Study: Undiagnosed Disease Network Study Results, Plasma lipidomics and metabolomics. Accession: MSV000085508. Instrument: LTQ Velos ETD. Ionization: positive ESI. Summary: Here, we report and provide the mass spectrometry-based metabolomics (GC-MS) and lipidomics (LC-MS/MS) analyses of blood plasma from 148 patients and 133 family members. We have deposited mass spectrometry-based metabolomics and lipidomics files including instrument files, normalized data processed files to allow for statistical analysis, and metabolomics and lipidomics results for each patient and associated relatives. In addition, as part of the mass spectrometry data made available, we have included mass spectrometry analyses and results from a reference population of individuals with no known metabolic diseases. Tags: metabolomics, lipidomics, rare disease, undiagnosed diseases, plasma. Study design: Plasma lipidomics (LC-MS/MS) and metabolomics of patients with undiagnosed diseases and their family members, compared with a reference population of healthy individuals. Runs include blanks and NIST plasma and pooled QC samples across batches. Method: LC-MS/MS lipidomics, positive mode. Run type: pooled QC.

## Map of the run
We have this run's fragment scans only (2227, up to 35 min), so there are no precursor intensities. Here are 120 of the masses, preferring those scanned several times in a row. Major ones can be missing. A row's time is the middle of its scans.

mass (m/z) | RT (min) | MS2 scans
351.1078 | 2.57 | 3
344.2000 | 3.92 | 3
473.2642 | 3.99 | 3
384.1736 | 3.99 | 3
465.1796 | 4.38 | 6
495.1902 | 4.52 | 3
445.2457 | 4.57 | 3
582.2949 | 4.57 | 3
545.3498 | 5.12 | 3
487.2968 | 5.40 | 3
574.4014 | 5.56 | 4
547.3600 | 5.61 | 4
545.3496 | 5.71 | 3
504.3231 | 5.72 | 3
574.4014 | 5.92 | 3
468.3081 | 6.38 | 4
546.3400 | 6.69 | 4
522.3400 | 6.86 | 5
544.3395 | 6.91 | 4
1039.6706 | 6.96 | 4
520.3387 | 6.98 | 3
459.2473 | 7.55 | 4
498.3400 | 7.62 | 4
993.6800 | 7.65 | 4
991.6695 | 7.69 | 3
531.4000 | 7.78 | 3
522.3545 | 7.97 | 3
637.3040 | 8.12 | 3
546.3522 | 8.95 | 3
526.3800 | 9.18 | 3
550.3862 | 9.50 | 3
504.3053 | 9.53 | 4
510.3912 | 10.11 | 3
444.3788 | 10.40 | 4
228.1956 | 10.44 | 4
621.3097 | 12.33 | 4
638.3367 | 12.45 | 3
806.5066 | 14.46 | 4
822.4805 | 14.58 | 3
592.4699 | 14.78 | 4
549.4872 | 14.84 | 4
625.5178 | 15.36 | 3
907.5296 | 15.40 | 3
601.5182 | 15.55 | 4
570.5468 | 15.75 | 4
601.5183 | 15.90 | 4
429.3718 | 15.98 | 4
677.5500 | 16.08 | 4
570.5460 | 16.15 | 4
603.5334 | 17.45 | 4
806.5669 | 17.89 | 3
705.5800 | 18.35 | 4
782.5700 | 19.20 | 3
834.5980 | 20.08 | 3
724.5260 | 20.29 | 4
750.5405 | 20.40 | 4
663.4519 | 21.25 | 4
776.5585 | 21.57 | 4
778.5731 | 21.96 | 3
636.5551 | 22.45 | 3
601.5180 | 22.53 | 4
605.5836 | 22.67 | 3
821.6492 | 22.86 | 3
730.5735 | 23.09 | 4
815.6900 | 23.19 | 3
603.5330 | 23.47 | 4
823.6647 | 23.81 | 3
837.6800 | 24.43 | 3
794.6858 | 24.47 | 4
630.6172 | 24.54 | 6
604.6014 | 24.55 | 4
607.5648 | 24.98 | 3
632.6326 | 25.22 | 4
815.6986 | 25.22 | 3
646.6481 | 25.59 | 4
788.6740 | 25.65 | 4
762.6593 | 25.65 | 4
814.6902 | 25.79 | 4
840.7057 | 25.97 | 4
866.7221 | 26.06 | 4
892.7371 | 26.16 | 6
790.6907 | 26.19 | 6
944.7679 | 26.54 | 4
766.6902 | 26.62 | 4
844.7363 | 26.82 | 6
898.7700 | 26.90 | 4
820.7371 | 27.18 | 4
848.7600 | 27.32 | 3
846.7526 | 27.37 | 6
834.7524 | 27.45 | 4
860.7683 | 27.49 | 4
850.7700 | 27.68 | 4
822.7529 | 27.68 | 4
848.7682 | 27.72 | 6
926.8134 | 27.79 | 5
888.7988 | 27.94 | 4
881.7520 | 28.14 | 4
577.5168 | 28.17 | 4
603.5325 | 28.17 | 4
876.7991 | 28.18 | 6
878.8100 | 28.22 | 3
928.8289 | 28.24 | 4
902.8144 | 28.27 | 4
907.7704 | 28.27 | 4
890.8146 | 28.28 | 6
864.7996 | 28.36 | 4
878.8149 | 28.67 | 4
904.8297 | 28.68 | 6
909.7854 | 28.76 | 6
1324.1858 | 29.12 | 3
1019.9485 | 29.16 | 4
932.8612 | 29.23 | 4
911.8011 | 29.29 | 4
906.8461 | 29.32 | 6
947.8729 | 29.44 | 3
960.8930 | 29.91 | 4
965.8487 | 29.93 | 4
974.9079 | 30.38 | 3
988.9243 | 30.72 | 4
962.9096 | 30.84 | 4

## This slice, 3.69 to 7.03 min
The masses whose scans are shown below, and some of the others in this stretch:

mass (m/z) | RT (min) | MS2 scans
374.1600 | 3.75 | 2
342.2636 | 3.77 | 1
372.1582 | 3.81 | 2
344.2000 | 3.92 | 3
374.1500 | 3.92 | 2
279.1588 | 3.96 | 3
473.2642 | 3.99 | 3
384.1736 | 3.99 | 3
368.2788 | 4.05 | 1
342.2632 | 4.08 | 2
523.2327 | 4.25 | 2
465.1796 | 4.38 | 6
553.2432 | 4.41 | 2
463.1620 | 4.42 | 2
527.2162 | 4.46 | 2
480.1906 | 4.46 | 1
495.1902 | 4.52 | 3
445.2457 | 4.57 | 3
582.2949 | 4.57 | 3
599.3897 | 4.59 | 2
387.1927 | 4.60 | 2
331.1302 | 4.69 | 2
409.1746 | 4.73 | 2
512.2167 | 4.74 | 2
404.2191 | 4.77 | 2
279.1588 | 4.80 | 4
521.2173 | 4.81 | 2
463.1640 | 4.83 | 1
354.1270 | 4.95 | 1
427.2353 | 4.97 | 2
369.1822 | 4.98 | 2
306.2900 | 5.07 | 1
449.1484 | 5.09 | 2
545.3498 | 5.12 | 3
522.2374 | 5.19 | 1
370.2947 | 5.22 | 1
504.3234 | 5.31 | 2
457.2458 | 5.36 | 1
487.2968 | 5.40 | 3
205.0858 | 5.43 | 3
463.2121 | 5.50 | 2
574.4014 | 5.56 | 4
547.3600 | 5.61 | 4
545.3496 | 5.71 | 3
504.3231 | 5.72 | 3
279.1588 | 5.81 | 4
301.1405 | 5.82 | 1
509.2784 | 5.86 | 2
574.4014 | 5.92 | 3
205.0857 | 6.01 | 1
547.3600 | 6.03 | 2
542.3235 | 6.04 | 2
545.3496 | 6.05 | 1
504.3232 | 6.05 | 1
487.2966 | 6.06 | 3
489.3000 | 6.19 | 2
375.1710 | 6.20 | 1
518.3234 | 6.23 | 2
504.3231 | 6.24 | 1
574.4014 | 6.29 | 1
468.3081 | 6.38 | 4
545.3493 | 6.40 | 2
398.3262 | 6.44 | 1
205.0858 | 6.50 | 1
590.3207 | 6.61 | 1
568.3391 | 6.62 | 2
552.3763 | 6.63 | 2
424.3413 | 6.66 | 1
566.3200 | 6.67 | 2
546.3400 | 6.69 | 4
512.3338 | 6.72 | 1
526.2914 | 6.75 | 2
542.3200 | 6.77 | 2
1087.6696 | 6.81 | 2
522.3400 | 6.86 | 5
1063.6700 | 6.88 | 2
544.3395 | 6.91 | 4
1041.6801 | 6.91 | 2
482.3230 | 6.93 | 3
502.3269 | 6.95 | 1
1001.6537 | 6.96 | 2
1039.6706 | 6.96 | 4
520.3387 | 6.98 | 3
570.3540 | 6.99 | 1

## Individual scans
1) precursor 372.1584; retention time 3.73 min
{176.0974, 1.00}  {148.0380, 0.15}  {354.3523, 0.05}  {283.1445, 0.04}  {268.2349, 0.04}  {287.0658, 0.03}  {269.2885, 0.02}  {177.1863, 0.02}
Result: Tentative composition C16H26N3O5S+. A better scan would help confirm this.

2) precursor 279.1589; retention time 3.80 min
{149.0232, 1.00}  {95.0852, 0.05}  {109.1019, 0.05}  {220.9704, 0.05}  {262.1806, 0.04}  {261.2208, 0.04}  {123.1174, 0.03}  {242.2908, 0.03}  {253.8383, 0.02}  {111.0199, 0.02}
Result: [M+H]+ of C16H22O4; a weak lead is Dibutyl phthalate, CCCCOC(=O)c1ccccc1C(=O)OCCCC or something close to it. Class: Benzene and substituted derivatives.
Assigned peaks: 95.0852 C7H11+; 109.1019 C8H13+; 149.0232 C8H5O3+

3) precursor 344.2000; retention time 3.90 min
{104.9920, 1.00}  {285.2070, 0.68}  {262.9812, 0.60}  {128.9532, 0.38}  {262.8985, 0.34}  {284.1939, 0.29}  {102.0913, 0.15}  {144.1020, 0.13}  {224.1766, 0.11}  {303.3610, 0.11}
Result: Fragments with one fitting formula: 144.1020 C7H14NO2+, 102.0913 C5H12NO+.

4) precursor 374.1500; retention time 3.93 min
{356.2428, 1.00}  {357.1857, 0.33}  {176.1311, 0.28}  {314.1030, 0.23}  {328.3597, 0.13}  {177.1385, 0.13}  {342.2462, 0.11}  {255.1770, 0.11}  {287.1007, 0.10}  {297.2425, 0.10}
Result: Tentative composition C19H21FN3O4+. A better scan would help confirm this. Much of the strong signal is not assigned to this ion.

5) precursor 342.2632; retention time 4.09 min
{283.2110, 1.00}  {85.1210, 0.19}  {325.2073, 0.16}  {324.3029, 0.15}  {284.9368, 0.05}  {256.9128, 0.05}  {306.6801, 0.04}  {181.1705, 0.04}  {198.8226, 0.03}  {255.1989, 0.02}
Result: Ion formula C19H36NO4+; adduct and structure open. A better scan would help confirm this. Much of the strong signal is not assigned to this ion.

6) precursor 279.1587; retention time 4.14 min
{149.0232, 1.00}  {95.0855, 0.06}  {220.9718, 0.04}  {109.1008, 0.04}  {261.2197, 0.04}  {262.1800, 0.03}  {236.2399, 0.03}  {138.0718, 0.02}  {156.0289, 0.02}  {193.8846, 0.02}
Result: C16H23O4+; most likely C16H22O4 as [M+H]+. No structure assigned. Class: Benzene and substituted derivatives.
Assigned peaks: 95.0855 C7H11+; 109.1008 C8H13+; 149.0232 C8H5O3+

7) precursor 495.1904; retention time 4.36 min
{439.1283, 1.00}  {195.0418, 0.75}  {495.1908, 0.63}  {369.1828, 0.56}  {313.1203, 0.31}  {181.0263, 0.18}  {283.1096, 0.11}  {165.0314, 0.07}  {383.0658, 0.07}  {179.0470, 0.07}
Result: Losses from the precursor: C4H8 to 439.1283. Tentative formulas, best first: C21H37O9P2+ 0.62. Top candidate: [M+H]+ of C21H36O9P2. If C21H37O9P2+: peaks explained: 439.1283 C17H29O9P2+, 383.0658 C13H21O9P2+, 369.1828 C19H30O5P+, 313.1203 C15H22O5P+, 283.1096 C14H20O4P+, 195.0418 C6H12O5P+, 181.0263 C5H10O5P+, 179.0470 C6H12O4P+, 165.0314 C5H10O4P+.

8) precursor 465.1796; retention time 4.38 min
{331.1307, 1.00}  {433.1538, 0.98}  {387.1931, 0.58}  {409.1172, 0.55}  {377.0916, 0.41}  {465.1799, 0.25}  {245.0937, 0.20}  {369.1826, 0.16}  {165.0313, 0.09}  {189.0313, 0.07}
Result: Losses from the precursor: CH4O to 433.1538, C4H8 to 409.1172. Tentative formulas, best first: C20H35O8P2+ 0.55. Top candidate: [M+H]+ of C20H34O8P2. If C20H35O8P2+: fragments: 433.1538 C19H31O7P2+, 409.1172 C16H27O8P2+, 377.0916 C15H23O7P2+, 369.1826 C19H30O5P+, 245.0937 C11H18O4P+, 189.0313 C7H10O4P+, 165.0313 C5H10O4P+.

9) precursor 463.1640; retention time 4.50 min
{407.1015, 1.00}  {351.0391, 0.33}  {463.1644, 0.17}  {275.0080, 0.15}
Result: Losses from the precursor: C4H8 to 407.1015. Tentative formulas, best first: C20H33O8P2+ 0.36.

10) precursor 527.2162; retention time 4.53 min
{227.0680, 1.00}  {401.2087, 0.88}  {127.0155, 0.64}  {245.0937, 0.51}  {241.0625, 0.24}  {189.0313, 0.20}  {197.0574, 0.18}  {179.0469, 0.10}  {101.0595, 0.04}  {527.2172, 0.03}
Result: C22H41O10P2+; most likely C22H40O10P2 as [M+H]+. No structure assigned.
Assigned peaks: 101.0595 C5H9O2+; 127.0155 C2H8O4P+; 179.0469 C6H12O4P+; 189.0313 C7H10O4P+; 197.0574 C6H14O5P+; 227.0680 C7H16O6P+; 241.0625 C11H14O4P+; 245.0937 C11H18O4P+; 401.2087 C20H34O6P+; 527.2172 C22H41O10P2+ (precursor)
Possible structures for C22H40O10P2 [M+H]+ (probability): COP(=O)(OC)OCC(CO)(CO)COP(=O)(OC)Oc1ccc(C(C)(C)C)cc1C(C)(C)C (in silico) (0.14); not listed (0.86)

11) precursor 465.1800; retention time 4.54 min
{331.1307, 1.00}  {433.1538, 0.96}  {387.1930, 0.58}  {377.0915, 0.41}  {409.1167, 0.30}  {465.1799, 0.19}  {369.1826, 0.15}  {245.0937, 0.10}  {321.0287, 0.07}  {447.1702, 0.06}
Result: Losses from the precursor: CH4O to 433.1538. Tentative formulas, best first: C20H35O8P2+ 0.33.

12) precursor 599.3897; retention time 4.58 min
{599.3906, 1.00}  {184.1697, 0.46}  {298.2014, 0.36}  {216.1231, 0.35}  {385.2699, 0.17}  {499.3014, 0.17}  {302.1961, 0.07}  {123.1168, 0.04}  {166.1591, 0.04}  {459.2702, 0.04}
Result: Fragments with one fitting formula: 166.1591 C11H20N+, 123.1168 C9H15+. Tentative formulas, best first: C31H55N2O9+ 0.23.

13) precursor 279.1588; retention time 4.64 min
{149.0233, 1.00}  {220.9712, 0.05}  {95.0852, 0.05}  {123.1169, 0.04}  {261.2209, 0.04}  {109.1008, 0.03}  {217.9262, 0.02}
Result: [M+H]+ of C16H22O4; a weak lead is Dibutyl phthalate, CCCCOC(=O)c1ccccc1C(=O)OCCCC or something close to it. Class: Benzene and substituted derivatives.
Assigned peaks: 95.0852 C7H11+; 123.1169 C9H15+; 149.0233 C8H5O3+

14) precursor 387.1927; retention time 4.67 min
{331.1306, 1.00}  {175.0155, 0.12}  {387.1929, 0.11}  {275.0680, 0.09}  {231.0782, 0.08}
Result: Losses from the precursor: C4H8 to 331.1306. Tentative formulas, best first: C19H32O6P+ 0.35.

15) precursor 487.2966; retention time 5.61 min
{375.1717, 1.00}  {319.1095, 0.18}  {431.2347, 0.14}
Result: [M+H]+ of C29H43O4P; best candidate, uncertain: CC(C)(C)c1cc2c(c(C(C)(C)C)c1)OP(=O)(O)Oc1c(cc(C(C)(C)C)cc1C(C)(C)C)C2. Class: Organic phosphoric acids and derivatives.
Assigned peaks: 319.1095 C17H20O4P+; 375.1717 C21H28O4P+; 431.2347 C25H36O4P+ (loss of C4H8)
Possible structures for C29H43O4P [M+H]+ (probability): CC(C)(C)c1cc2c(c(C(C)(C)C)c1)OP(=O)(O)Oc1c(cc(C(C)(C)C)cc1C(C)(C)C)C2 (0.54); CC(C)(C)c1ccc2c(C(C)(C)C)c1Cc1c(C(C)(C)C)ccc(c1C(C)(C)C)OP(=O)(O)O2 (0.04); COP1(=O)Oc2c(cc(C(C)(C)C)cc2C(C)(C)C)-c2cc(C(C)(C)C)cc(C(C)(C)C)c2O1 (0.04); CC(C)(C)c1cc2c(c(C(C)(C)C)c1)Cc1c(cc(C(C)(C)C)cc1C(C)(C)C)OP(=O)(O)O2 (0.04); not listed (0.34)

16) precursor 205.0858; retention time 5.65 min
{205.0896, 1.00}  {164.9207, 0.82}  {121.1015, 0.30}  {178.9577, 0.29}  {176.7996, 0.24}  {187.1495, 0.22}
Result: Reads as inorganic or metal-containing ion. A better scan would help confirm this.

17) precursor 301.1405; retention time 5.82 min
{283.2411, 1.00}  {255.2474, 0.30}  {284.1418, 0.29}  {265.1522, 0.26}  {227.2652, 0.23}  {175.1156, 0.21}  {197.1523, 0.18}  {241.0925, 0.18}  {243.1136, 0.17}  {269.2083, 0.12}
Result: Ion formula C16H22NaO4+; adduct and structure open. This ion alone may not settle the call. Much of the strong signal is not assigned to this ion.

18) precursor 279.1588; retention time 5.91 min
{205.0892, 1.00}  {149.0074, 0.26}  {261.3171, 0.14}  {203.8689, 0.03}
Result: Ion formula C16H23O4+; adduct and structure open. A better scan would help confirm this. Much of the strong signal is not assigned to this ion.

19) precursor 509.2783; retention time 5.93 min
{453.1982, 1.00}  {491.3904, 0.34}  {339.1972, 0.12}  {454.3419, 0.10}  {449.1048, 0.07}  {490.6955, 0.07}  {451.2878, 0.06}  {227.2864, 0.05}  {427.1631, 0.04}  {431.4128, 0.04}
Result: Ion formula C29H43NaO4P+; adduct and structure open. This ion alone may not settle the call.

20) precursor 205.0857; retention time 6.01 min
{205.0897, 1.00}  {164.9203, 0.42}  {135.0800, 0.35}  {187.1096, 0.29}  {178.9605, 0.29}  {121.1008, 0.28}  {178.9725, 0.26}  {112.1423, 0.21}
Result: Tentative composition C12H13O3+. A better scan would help confirm this.

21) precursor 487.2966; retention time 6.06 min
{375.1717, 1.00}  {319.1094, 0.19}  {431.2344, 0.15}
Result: [M+H]+ of C29H43O4P; best candidate, uncertain: CC(C)(C)c1cc2c(c(C(C)(C)C)c1)OP(=O)(O)Oc1c(cc(C(C)(C)C)cc1C(C)(C)C)C2. Class: Organic phosphoric acids and derivatives.
Assigned peaks: 319.1094 C17H20O4P+; 375.1717 C21H28O4P+; 431.2344 C25H36O4P+ (loss of C4H8)
Possible structures for C29H43O4P [M+H]+ (probability): CC(C)(C)c1cc2c(c(C(C)(C)C)c1)OP(=O)(O)Oc1c(cc(C(C)(C)C)cc1C(C)(C)C)C2 (0.54); CC(C)(C)c1ccc2c(C(C)(C)C)c1Cc1c(C(C)(C)C)ccc(c1C(C)(C)C)OP(=O)(O)O2 (0.04); COP1(=O)Oc2c(cc(C(C)(C)C)cc2C(C)(C)C)-c2cc(C(C)(C)C)cc(C(C)(C)C)c2O1 (0.04); CC(C)(C)c1cc2c(c(C(C)(C)C)c1)Cc1c(cc(C(C)(C)C)cc1C(C)(C)C)OP(=O)(O)O2 (0.04); not listed (0.34)

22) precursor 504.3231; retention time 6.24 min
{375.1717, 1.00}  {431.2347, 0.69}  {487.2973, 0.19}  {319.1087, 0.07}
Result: Tentative composition C29H47NO4P+.
Assigned peaks: 319.1087 C17H20O4P+; 375.1717 C21H28O4P+; 431.2347 C25H36O4P+ (loss of C4H11N); 487.2973 C29H44O4P+ (loss of NH3)
Possible structures for C29H43O4P [M+NH4]+ (probability): CC(C)(C)c1cc2c(c(C(C)(C)C)c1)OP(=O)(O)Oc1c(cc(C(C)(C)C)cc1C(C)(C)C)C2 (0.47); not listed (0.53)

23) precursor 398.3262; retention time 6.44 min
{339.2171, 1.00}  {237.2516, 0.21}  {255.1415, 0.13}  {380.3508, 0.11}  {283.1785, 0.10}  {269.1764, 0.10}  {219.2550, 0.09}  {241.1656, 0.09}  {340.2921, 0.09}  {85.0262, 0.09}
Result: Tentative composition C23H44NO4+. A better scan would help confirm this. Much of the strong signal is not assigned to this ion.

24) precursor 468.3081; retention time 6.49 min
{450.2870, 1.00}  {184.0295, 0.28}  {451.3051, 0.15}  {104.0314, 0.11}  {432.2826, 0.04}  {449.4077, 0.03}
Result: Tentative composition C22H47NO7P+. A better scan would help confirm this. Much of the strong signal is not assigned to this ion.

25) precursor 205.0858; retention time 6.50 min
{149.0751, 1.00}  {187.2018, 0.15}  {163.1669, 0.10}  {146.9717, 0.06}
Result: Tentative composition C12H13O3+. A better scan would help confirm this. Much of the strong signal is not assigned to this ion.

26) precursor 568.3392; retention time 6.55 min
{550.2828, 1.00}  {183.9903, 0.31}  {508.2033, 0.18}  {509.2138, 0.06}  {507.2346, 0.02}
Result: Ion formula C30H51NO7P+; adduct and structure open. A better scan would help confirm this. Much of the strong signal is not assigned to this ion.

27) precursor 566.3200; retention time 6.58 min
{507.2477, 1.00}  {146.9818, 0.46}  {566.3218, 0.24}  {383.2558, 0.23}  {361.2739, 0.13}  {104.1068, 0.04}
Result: Likely the lipid LPC 20:4 (C28H50NO7P, [M+Na]+).
Assigned peaks: 104.1068 C5H14NO+; 146.9818 C2H5NaO4P+; 361.2739 C23H37O3+; 507.2477 C25H41NaO7P+ (loss of C3H9N); 566.3218 C28H50NNaO7P+ (precursor)

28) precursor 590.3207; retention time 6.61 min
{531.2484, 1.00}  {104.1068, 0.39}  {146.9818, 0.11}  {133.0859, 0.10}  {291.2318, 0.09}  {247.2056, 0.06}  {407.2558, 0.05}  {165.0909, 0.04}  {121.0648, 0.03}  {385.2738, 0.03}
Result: Tentatively the lipid LPC 22:6 (C30H50NO7P, [M+Na]+).
Assigned peaks: 104.1068 C5H14NO+; 146.9818 C2H5NaO4P+; 247.2056 C17H27O+; 291.2318 C19H31O2+; 531.2484 C27H41NaO7P+ (loss of C3H9N)

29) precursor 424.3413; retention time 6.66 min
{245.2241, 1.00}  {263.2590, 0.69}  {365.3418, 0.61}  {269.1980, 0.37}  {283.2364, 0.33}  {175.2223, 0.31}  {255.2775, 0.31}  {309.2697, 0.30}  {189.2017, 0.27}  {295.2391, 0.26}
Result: Tentative composition C25H46NO4+. A better scan would help confirm this.

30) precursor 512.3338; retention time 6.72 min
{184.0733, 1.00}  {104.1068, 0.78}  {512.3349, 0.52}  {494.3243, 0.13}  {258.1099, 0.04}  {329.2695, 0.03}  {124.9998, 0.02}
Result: Tentatively the lipid LPC 16:0;O (C24H50NO8P, [M+H]+).
Assigned peaks: 104.1068 C5H14NO+; 184.0733 C5H15NO4P+; 258.1099 C8H21NO6P+; 494.3243 C24H49NO7P+ (loss of H2O); 512.3349 C24H51NO8P+ (precursor)

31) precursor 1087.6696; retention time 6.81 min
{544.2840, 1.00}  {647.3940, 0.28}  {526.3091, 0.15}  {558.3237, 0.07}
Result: Ion formula C56H101N2O14P2+; adduct and structure open. A better scan would help confirm this. Much of the strong signal is not assigned to this ion.

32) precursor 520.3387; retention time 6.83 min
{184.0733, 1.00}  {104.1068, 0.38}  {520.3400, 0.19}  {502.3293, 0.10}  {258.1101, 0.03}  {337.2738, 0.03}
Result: LPC 18:2, C26H50NO7P, [M+H]+; lysophosphatidylcholine by its class-specific fragments.
Assigned peaks: 104.1068 C5H14NO+; 184.0733 C5H15NO4P+; 502.3293 C26H49NO6P+ (loss of H2O); 520.3400 C26H51NO7P+ (precursor)

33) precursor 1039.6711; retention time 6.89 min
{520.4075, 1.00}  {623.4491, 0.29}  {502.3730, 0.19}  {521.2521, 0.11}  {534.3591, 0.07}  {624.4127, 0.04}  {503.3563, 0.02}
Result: Appears at about the same time as scan 32, and the two masses fit one molecule, C26H50NO7P, as [M+H]+ there and [2M+H]+ here. The ion is then C52H101N2O14P2+.

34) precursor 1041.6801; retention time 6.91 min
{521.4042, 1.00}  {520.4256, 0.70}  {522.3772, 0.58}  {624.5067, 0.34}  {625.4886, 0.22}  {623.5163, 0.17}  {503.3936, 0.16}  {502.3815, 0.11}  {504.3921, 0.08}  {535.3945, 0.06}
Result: Tentative composition C52H101N2O14P2+. What was isolated is the M+2 isotope of that ion.

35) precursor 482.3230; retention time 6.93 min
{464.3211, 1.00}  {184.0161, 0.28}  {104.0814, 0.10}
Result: Tentative composition C23H49NO7P+. Much of the strong signal is not assigned to this ion.

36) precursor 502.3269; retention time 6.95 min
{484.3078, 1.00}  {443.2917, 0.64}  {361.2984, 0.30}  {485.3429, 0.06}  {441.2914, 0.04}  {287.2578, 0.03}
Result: Tentative composition C26H49NO6P+. A better scan would help confirm this.

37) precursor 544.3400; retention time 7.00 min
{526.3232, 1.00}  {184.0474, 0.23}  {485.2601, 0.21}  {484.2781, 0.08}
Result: Tentative composition C28H51NO7P+. A better scan would help confirm this.

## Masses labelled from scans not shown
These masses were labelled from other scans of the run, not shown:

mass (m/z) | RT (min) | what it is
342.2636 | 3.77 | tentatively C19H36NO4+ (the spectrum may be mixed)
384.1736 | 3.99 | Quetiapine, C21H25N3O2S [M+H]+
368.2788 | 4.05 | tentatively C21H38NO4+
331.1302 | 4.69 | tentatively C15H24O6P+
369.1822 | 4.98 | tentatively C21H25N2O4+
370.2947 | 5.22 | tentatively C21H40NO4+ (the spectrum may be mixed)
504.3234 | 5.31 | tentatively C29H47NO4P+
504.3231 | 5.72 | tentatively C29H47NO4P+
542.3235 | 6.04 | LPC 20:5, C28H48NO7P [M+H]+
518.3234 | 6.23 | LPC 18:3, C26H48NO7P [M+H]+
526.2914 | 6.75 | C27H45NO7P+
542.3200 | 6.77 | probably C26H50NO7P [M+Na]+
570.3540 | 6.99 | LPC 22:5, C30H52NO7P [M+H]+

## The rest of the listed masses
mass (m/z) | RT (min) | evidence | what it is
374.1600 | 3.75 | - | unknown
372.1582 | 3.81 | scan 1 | tentatively C16H26N3O5S+
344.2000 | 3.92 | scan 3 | unknown
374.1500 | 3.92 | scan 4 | tentatively C19H21FN3O4+ (the spectrum may be mixed)
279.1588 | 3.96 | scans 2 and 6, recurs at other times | tentatively Dibutyl phthalate or an isomer, C16H22O4 [M+H]+, usually a lab contaminant (perhaps background, or a peak's tail)
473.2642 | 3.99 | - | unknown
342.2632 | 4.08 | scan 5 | probably C19H36NO4+ (the spectrum may be mixed)
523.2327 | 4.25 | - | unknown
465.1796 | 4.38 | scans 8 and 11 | unknown
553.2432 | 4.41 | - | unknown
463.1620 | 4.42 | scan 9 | unknown
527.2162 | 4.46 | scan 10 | probably C22H40O10P2 [M+H]+
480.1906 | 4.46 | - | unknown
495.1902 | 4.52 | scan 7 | unknown
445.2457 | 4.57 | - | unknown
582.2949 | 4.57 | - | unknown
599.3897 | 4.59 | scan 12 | unknown
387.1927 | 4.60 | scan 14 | unknown
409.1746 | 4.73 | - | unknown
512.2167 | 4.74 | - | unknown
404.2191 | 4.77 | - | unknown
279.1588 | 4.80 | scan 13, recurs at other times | tentatively Dibutyl phthalate or an isomer, C16H22O4 [M+H]+, usually a lab contaminant (perhaps background, or a peak's tail)
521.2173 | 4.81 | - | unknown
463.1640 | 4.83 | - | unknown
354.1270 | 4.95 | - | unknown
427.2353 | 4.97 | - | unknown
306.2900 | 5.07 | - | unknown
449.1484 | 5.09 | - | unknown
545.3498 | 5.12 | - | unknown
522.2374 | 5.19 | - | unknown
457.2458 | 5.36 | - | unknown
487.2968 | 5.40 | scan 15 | tentatively CC(C)(C)c1cc2c(c(C(C)(C)C)c1)OP(=O)(O)Oc1c(cc(C(C)(C)C)cc1C(C)(C)C)C2, C29H43O4P [M+H]+, usually a lab contaminant
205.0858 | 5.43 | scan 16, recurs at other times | probably an inorganic or metal-containing ion (perhaps background, or a peak's tail)
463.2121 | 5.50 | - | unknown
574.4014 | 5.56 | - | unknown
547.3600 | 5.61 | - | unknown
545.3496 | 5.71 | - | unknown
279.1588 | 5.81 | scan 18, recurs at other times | probably C16H23O4+ (the spectrum may be mixed) (perhaps background, or a peak's tail)
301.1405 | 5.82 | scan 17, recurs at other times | probably C16H22NaO4+ (the spectrum may be mixed) (perhaps background, or a peak's tail)
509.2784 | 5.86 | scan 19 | probably C29H43NaO4P+
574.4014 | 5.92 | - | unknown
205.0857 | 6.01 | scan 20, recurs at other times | tentatively C12H13O3+ (perhaps background, or a peak's tail)
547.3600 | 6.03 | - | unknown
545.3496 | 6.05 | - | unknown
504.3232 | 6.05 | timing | probably [M+NH4]+ of the molecule that gives 487.2966 (C29H43O4P), usually a lab contaminant
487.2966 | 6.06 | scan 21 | tentatively CC(C)(C)c1cc2c(c(C(C)(C)C)c1)OP(=O)(O)Oc1c(cc(C(C)(C)C)cc1C(C)(C)C)C2, C29H43O4P [M+H]+, usually a lab contaminant
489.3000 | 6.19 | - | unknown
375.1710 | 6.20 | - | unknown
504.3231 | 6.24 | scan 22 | tentatively C29H47NO4P+
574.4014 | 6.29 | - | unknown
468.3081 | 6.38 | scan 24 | tentatively C22H47NO7P+ (the spectrum may be mixed)
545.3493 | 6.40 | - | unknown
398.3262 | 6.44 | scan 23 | tentatively C23H44NO4+ (the spectrum may be mixed)
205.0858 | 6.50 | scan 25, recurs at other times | tentatively C12H13O3+ (the spectrum may be mixed) (perhaps background, or a peak's tail)
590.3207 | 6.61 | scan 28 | tentatively LPC 22:6, C30H50NO7P [M+Na]+
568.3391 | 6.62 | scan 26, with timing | probably [M+H]+ of the molecule that gives 590.3207 (tentatively LPC 22:6)
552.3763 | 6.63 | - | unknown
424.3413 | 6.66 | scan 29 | tentatively C25H46NO4+
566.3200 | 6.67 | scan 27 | likely LPC 20:4, C28H50NO7P [M+Na]+
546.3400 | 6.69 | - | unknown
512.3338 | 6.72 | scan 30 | tentatively LPC 16:0;O, C24H50NO8P [M+H]+
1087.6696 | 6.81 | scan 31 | probably C56H101N2O14P2+ (the spectrum may be mixed)
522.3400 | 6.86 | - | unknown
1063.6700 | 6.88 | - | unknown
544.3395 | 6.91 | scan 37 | tentatively C28H51NO7P+
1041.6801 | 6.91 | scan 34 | perhaps an isotope peak of C52H101N2O14P2+
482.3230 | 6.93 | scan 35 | tentatively C23H49NO7P+ (the spectrum may be mixed)
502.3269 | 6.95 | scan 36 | tentatively C26H49NO6P+
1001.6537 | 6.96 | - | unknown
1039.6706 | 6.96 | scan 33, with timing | probably [2M+H]+ of the molecule that gives 520.3387 (LPC 18:2)
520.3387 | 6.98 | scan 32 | LPC 18:2, C26H50NO7P [M+H]+

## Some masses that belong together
- At 6.06 min, 2 masses probably come from one molecule, tentatively CC(C)(C)c1cc2c(c(C(C)(C)C)c1)OP(=O)(O)Oc1c(cc(C(C)(C)C)cc1C(C)(C)C)C2 (C29H43O4P), usually a lab contaminant: 487.2966 [M+H]+ and 504.3232 [M+NH4]+.
- At 6.61 min, 2 masses probably come from one molecule, tentatively LPC 22:6 (C30H50NO7P): 590.3207 [M+Na]+ and 568.3391 [M+H]+.
- At 6.98 min, 2 masses probably come from one molecule, LPC 18:2 (C26H50NO7P): 520.3387 [M+H]+ and 1039.6706 [2M+H]+.